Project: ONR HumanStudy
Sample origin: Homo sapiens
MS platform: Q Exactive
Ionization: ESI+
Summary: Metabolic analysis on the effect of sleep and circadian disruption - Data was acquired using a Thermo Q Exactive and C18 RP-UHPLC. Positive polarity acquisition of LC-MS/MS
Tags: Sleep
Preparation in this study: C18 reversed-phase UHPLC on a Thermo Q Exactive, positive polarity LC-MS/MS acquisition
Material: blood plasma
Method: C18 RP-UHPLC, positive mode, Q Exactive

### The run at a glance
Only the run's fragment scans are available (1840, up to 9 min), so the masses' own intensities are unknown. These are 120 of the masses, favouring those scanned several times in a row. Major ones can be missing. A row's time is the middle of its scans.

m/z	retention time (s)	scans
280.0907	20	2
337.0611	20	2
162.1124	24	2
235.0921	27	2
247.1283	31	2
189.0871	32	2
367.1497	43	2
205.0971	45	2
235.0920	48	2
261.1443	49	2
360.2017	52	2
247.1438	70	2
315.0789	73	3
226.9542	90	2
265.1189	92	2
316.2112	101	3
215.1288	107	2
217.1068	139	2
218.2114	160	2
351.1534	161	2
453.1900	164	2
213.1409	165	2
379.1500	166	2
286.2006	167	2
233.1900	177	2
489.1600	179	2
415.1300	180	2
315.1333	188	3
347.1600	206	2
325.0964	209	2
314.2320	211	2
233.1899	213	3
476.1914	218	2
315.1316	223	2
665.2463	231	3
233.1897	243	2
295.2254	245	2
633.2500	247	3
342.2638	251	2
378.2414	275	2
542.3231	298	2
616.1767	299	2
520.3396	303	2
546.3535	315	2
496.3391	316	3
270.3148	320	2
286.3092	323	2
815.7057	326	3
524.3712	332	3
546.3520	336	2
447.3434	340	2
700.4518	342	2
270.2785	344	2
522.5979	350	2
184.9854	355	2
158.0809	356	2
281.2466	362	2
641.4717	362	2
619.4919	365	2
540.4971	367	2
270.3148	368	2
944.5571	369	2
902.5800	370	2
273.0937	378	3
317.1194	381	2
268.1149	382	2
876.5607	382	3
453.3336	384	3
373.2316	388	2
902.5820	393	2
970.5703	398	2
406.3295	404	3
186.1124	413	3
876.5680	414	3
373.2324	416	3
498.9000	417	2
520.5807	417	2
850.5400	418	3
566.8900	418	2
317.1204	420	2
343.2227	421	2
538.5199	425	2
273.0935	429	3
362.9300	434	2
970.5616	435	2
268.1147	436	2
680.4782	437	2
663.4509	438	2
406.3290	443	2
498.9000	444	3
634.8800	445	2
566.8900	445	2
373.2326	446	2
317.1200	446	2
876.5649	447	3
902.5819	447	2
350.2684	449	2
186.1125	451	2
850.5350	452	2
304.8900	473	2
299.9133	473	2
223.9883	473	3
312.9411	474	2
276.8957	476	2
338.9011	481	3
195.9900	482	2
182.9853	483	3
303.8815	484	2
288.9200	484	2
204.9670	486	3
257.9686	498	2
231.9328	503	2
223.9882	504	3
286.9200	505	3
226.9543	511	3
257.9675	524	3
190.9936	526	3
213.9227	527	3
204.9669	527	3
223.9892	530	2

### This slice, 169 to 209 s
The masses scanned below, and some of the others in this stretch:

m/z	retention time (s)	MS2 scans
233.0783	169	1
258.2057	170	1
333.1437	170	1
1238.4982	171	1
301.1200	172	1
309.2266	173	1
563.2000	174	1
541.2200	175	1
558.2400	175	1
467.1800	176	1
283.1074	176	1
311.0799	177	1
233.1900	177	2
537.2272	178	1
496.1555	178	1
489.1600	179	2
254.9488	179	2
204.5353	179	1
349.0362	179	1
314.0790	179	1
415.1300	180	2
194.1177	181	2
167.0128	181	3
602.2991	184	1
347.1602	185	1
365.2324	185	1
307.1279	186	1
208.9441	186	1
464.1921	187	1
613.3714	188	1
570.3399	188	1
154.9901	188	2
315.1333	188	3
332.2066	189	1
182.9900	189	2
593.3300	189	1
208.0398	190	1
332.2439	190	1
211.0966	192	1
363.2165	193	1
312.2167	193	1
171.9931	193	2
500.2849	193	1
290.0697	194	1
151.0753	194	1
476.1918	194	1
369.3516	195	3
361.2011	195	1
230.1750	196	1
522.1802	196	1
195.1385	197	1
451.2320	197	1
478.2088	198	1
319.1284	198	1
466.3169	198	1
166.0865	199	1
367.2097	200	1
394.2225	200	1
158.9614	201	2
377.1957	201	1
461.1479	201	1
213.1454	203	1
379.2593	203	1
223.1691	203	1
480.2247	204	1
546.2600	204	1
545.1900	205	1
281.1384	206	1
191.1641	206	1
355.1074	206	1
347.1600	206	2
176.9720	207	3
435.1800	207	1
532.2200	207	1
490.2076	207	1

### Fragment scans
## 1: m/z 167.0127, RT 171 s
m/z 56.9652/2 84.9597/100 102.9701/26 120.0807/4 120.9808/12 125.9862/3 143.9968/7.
Reads as inorganic or metal-containing ion. Estimated probability 0.80.

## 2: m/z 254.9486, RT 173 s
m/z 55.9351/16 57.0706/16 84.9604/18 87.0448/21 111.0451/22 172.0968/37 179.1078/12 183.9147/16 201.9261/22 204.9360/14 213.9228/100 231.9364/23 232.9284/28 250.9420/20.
Reads as inorganic or metal-containing ion. This scan alone may not settle the call. Estimated probability 0.76.

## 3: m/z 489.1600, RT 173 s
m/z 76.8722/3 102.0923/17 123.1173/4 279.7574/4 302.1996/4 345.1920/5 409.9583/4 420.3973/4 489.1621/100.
Fragments with one fitting formula: 123.1173 C9H15+, 102.0923 C5H12NO+.

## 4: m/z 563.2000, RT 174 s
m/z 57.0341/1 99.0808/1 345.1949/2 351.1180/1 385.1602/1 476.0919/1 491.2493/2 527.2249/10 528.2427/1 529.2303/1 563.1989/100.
Mass differences fit HCl to 527.2249. Fragments with one fitting formula: 99.0808 C6H11O+, 57.0341 C3H5O+.

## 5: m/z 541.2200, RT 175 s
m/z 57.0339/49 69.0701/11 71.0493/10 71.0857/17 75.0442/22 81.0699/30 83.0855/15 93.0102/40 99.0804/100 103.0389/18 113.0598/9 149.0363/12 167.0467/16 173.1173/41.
Fragments with one fitting formula: 113.0598 C6H9O2+, 103.0389 C4H7O3+, 83.0855 C6H11+, 81.0699 C6H9+, 75.0442 C3H7O2+, 71.0857 C5H11+, 71.0493 C4H7O+, 69.0701 C5H9+, 57.0339 C3H5O+. Tentative formulas, best first: C26H38O10P+, score 0.13.

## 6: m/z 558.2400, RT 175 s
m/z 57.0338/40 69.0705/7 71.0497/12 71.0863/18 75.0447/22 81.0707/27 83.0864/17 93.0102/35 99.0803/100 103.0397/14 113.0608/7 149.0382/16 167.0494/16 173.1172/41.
Fragments with one fitting formula: 103.0397 C4H7O3+, 83.0864 C6H11+, 81.0707 C6H9+, 75.0447 C3H7O2+, 71.0863 C5H11+, 71.0497 C4H7O+, 69.0705 C5H9+, 57.0338 C3H5O+.

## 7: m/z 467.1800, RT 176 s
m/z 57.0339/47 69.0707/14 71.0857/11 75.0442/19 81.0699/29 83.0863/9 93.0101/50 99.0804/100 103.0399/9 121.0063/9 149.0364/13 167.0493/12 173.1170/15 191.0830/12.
Fragments with one fitting formula: 83.0863 C6H11+, 81.0699 C6H9+, 75.0442 C3H7O2+, 71.0857 C5H11+, 69.0707 C5H9+, 57.0339 C3H5O+.

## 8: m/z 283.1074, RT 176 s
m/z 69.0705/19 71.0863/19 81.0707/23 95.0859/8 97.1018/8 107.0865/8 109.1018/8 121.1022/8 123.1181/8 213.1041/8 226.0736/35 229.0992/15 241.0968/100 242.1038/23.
Tentative composition C16H15N2O3+. Another ion of the same compound would help confirm this. Estimated probability 0.84.
Annotated peaks:
- 69.0705: C5H9+
- 81.0707: C6H9+
- 226.0736: C13H10N2O2+•
- 241.0968: C14H13N2O2+ loss of C2H2O
- 242.1038: C14H14N2O2+•

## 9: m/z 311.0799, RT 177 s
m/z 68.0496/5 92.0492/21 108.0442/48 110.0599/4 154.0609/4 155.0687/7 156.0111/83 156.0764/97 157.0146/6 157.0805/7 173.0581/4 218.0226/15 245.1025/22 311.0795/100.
Neutral formula C12H14N4O4S ([M+H]+); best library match Sulfadimethoxine, SMILES COc1cc(NS(=O)(=O)c2ccc(N)cc2)nc(OC)n1. The isomer Sulfadoxine (COc1ncnc(NS(=O)(=O)c2ccc(N)cc2)c1OC) fits about as well.
Annotated peaks:
- 92.0492: C6H6N+
- 108.0442: C6H6NO+
- 110.0599: C6H8NO+
- 154.0609: C6H8N3O2+ loss of C6H7NO2S
- 156.0111: C6H6NO2S+ loss of C6H9N3O2
- 156.0764: C6H10N3O2+ loss of C6H5NO2S
- 218.0226: C6H8N3O4S+ loss of C6H7N
- 245.1025: C12H13N4O2+ loss of H2O2S
- 311.0795: C12H15N4O4S+ precursor

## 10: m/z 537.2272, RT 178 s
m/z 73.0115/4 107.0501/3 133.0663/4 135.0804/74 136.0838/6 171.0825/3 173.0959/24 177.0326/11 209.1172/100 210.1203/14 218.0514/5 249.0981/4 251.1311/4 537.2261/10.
Tentative composition C26H37N2O8S+. Estimated probability 0.84.
Annotated peaks:
- 73.0115: C3H5S+
- 135.0804: C9H11O+
- 173.0959: C12H13O+
- 209.1172: C12H17O3+
- 537.2261: C26H37N2O8S+ precursor

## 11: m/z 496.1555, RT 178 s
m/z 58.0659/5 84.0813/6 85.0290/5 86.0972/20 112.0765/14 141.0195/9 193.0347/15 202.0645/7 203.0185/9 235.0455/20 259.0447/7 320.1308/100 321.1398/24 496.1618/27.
Fragments with one fitting formula: 112.0765 C6H10NO+, 86.0972 C5H12N+, 84.0813 C5H10N+. Commonly read as 86.0972 (leucine or isoleucine immonium), though other structures fit. Tentative formulas, best first: C21H26N3O11+, score 0.34.

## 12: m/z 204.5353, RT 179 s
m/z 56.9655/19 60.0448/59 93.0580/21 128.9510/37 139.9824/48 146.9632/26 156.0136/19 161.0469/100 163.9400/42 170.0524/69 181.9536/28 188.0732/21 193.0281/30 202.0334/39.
No confident match or formula.

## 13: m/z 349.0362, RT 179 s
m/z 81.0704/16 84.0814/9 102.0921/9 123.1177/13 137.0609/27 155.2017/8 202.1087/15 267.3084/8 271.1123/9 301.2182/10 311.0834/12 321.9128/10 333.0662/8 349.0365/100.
Appears at about the same time as scan 9, and the two masses fit one molecule, C12H14N4O4S, as [M+H]+ there and [M+K]+ here. So this ion is probably C12H14KN4O4S+.

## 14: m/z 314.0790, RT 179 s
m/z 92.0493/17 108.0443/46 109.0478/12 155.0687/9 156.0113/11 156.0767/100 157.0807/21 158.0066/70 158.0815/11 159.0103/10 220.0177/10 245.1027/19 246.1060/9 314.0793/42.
Fragments with one fitting formula: 158.0815 C7H12NO3+, 92.0493 C6H6N+.

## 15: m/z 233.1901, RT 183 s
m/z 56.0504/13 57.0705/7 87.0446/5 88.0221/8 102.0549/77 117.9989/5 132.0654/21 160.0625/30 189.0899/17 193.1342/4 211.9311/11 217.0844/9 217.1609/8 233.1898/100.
Fragments with one fitting formula: 57.0705 C4H9+.

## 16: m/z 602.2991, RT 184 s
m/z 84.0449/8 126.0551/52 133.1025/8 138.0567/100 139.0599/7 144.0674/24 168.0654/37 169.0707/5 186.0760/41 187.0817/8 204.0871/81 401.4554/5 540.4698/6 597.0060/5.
Tentative composition C29H48NO10S+. Estimated probability 0.61.
Annotated peaks:
- 84.0449: C4H6NO+
- 126.0551: C6H8NO2+
- 168.0654: C8H10NO3+
- 186.0760: C8H12NO4+
- 204.0871: C8H14NO5+

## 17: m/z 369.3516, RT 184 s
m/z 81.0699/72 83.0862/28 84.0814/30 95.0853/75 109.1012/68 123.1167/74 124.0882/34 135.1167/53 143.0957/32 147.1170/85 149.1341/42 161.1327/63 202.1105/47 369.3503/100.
Fragments with one fitting formula: 161.1327 C12H17+, 147.1170 C11H15+, 135.1167 C10H15+, 123.1167 C9H15+, 109.1012 C8H13+, 95.0853 C7H11+, 84.0814 C5H10N+, 83.0862 C6H11+, 81.0699 C6H9+. Commonly read as 84.0814 (lysine or pipecolate immonium), though other structures fit.

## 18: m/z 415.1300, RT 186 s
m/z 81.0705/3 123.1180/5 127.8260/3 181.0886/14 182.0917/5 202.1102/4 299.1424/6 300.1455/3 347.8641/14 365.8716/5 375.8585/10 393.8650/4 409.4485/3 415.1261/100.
Fragments with one fitting formula: 81.0705 C6H9+.

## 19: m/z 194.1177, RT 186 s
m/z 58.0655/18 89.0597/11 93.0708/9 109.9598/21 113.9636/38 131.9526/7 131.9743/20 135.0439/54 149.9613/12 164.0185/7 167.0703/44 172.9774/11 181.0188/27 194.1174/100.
Likely formula C11H15NO2 ([M+H]+, ion C11H16NO2+).

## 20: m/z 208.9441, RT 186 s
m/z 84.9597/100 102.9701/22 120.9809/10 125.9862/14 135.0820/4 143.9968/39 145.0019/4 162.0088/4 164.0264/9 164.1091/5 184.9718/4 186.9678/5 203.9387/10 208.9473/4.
Reads as inorganic or metal-containing ion. Estimated probability 0.80.

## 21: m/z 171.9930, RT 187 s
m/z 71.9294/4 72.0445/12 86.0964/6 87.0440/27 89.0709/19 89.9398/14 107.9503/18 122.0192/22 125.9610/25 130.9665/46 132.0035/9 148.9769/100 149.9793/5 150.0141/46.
Reads as inorganic or metal-containing ion. Estimated probability 0.80.

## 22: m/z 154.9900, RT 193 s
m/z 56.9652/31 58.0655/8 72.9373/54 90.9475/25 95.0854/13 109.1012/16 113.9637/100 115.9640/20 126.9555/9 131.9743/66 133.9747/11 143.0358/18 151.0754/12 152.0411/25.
Probably not a sample metabolite as such: iron adduct ion, FeC4H7N2O+. Estimated probability 0.88.

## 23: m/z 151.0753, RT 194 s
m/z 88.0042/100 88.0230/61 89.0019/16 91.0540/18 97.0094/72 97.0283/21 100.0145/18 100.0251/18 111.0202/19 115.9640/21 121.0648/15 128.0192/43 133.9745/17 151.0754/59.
Ion formula C9H11O2+; adduct and structure open. May be an in-source fragment. Much of the strong signal is not assigned to this ion.

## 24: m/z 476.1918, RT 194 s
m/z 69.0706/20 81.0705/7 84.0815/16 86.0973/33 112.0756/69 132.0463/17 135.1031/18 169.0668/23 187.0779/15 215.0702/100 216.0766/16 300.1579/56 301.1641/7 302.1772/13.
Likely formula C24H29NO9 ([M+H]+, ion C24H30NO9+). Estimated probability 0.83.
Annotated peaks:
- 69.0706: C5H9+
- 81.0705: C6H9+
- 84.0815: C5H10N+
- 86.0973: C5H12N+
- 112.0756: C6H10NO+
- 215.0702: C13H11O3+
- 216.0766: C13H12O3+•
- 300.1579: C18H22NO3+ loss of C6H8O6

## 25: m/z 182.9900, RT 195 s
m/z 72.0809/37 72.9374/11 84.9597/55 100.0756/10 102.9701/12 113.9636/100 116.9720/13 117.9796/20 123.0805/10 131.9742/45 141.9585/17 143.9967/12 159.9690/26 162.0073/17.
Reads as inorganic or metal-containing ion. Estimated probability 0.80.

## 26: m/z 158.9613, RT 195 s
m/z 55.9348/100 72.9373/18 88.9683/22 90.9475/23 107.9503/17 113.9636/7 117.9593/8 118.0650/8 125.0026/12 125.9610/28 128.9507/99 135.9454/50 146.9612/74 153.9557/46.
Reads as salt cluster ion. Estimated probability 0.80.

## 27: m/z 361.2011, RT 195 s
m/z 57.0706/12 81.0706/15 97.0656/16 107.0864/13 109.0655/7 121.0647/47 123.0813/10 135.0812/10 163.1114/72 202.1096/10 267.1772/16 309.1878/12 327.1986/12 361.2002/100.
Tentatively Cortisone, CC12CCC(=O)C=C1CCC1C2C(=O)CC2(C)C1CCC2(O)C(=O)CO (C21H28O5, [M+H]+). Estimated probability 0.54.
Annotated peaks:
- 57.0706: C4H9+
- 81.0706: C6H9+
- 97.0656: C6H9O+
- 107.0864: C8H11+
- 109.0655: C7H9O+
- 121.0647: C8H9O+
- 123.0813: C8H11O+
- 135.0812: C9H11O+
- 163.1114: C11H15O+ loss of C10H14O4
- 361.2002: C21H29O5+ precursor
Candidates for C21H28O5 [M+H]+, with the chance of each:
- 54% Cortisone, CC12CCC(=O)C=C1CCC1C2C(=O)CC2(C)C1CCC2(O)C(=O)CO
- 7% aldosterone hemiacetal, CC12CCC(=O)C=C1CCC1C2C2CC3(C(O)O2)C(C(=O)CO)CCC13
- 4% Cinerin ii, CC=CCC1=C(C)C(OC(=O)C2C(C=C(C)C(=O)OC)C2(C)C)CC1=O
- 3% CC12CCC(=O)C=C1CCC1C2C(=O)CC2(CO)C(C(=O)CO)CCC12 (in silico)
- 32% something else

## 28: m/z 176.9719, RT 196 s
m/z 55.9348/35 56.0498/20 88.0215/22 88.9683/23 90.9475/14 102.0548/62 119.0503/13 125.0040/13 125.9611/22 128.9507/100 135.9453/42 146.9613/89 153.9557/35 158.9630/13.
Reads as inorganic or metal-containing ion. Estimated probability 0.80.

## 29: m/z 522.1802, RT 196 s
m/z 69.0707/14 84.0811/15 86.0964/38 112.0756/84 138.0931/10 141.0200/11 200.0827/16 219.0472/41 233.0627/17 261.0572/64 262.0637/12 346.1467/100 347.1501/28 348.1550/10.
Mass differences fit C6H8O6 to 346.1467. Fragments with one fitting formula: 86.0964 C5H12N+, 84.0811 C5H10N+, 69.0707 C5H9+. Commonly read as 86.0964 (leucine or isoleucine immonium), though other structures fit.

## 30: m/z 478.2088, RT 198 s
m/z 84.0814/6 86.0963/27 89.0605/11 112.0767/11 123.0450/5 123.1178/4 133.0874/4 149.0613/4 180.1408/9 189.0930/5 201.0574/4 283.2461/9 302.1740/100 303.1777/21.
Likely formula C24H31NO9 ([M+H]+, ion C24H32NO9+). This scan alone may not settle the call. Estimated probability 0.73.
Annotated peaks:
- 84.0814: C5H10N+
- 86.0963: C5H12N+
- 89.0605: C4H9O2+
- 123.0450: C7H7O2+
- 302.1740: C18H24NO3+ loss of C6H8O6

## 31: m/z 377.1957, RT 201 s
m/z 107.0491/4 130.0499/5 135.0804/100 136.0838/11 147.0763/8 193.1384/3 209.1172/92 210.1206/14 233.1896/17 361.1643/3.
Likely Bisphenol A bis(2,3-dihydroxypropyl) ether, CC(C)(c1ccc(OCC(O)CO)cc1)c1ccc(OCC(O)CO)cc1 (C21H28O6, [M+H]+). Estimated probability 0.84.
Annotated peaks:
- 135.0804: C9H11O+
- 209.1172: C12H17O3+ (*C(C)(C)c1ccc(OCC(O)CO)cc1)
- 233.1896: C16H25O+ loss of C5H4O5
Candidates for C21H28O6 [M+H]+, with the chance of each:
- 84% Bisphenol A bis(2,3-dihydroxypropyl) ether, CC(C)(c1ccc(OCC(O)CO)cc1)c1ccc(OCC(O)CO)cc1
- 16% something else

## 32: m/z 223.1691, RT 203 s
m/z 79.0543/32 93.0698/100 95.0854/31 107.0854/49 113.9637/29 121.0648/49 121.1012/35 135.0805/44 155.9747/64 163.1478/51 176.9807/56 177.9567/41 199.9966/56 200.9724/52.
Ion formula C14H23O2+; adduct and structure open. Estimated probability 0.97.
Annotated peaks:
- 79.0543: C6H7+ loss of C8H16O2
- 93.0698: C7H9+ loss of C7H14O2
- 95.0854: C7H11+ loss of C7H12O2
- 107.0854: C8H11+ loss of C6H12O2
- 121.0648: C8H9O+ loss of C6H14O
- 121.1012: C9H13+ loss of C5H10O2
- 135.0805: C9H11O+ loss of C5H12O
- 163.1478: C12H19+ loss of C2H4O2

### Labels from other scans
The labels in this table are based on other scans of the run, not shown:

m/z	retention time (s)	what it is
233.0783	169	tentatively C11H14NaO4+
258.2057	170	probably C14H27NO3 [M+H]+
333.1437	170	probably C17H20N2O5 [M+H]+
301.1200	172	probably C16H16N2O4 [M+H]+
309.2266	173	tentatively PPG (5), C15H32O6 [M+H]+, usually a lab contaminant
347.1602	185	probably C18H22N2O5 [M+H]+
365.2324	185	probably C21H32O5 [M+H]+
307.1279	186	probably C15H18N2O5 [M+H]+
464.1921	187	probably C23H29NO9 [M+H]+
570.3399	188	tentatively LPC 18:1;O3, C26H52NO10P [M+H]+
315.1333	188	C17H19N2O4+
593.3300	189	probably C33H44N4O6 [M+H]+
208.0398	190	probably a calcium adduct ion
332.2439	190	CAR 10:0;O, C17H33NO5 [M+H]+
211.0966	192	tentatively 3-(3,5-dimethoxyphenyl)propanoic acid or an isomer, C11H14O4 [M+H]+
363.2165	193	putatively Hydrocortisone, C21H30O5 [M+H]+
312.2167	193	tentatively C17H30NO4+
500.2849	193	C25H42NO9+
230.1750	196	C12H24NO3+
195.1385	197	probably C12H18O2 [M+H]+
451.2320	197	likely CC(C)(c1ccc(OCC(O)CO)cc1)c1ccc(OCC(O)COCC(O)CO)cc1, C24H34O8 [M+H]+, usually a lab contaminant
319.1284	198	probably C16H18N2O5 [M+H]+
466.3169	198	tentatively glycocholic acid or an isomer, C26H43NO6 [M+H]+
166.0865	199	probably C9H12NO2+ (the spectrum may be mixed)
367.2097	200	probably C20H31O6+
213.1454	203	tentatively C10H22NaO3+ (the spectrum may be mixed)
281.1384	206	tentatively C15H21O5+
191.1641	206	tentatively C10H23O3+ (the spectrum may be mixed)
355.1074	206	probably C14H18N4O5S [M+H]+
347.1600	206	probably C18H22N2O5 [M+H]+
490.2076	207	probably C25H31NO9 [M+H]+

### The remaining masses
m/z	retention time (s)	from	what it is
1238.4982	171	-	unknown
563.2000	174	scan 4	unknown
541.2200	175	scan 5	unknown
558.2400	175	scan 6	unknown
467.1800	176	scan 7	unknown
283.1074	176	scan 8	tentatively C16H15N2O3+
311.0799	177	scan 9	putatively Sulfadimethoxine or an isomer, C12H14N4O4S [M+H]+, often an added standard
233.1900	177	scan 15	unknown
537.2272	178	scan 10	tentatively C26H37N2O8S+
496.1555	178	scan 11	unknown
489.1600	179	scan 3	unknown
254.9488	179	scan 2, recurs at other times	probably an inorganic or metal-containing ion (perhaps background, or a peak's tail)
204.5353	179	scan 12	unknown
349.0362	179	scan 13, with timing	probably [M+K]+ of the molecule that gives 311.0799 (putatively Sulfadimethoxine or an isomer), often an added standard
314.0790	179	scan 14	unknown
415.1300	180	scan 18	unknown
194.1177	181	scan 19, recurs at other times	probably C11H15NO2 [M+H]+ (perhaps background, or a peak's tail)
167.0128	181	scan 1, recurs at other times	probably an inorganic or metal-containing ion (perhaps background, or a peak's tail)
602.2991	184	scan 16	tentatively C29H48NO10S+
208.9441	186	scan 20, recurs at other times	probably an inorganic or metal-containing ion (perhaps background, or a peak's tail)
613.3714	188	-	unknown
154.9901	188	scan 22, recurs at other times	probably an iron adduct ion (perhaps background, or a peak's tail)
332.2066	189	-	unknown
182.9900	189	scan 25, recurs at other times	probably an inorganic or metal-containing ion (perhaps background, or a peak's tail)
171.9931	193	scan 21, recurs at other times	probably an inorganic or metal-containing ion (perhaps background, or a peak's tail)
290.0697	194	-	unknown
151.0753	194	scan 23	probably C9H11O2+ (the spectrum may be mixed)
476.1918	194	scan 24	probably C24H29NO9 [M+H]+
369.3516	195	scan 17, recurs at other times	unknown (perhaps background, or a peak's tail)
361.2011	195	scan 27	tentatively Cortisone, C21H28O5 [M+H]+
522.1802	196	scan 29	unknown
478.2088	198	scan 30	probably C24H31NO9 [M+H]+
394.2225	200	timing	probably [M+NH4]+ of the molecule that gives 377.1957 (likely Bisphenol A bis(2,3-dihydroxypropyl) ether), usually a lab contaminant
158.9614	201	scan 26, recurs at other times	probably a salt cluster ion (perhaps background, or a peak's tail)
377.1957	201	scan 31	likely Bisphenol A bis(2,3-dihydroxypropyl) ether, C21H28O6 [M+H]+, usually a lab contaminant
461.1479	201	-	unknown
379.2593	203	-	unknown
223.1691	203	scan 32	C14H23O2+
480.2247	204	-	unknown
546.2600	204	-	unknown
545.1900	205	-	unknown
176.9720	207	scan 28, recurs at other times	probably an inorganic or metal-containing ion (perhaps background, or a peak's tail)
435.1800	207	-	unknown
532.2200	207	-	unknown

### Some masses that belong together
- At 177 s, 2 masses probably come from one molecule, putatively Sulfadimethoxine or an isomer (C12H14N4O4S), often an added standard: 311.0799 [M+H]+ and 349.0362 [M+K]+.
- At 201 s, 2 masses probably come from one molecule, likely Bisphenol A bis(2,3-dihydroxypropyl) ether (C21H28O6), usually a lab contaminant: 377.1957 [M+H]+ and 394.2225 [M+NH4]+.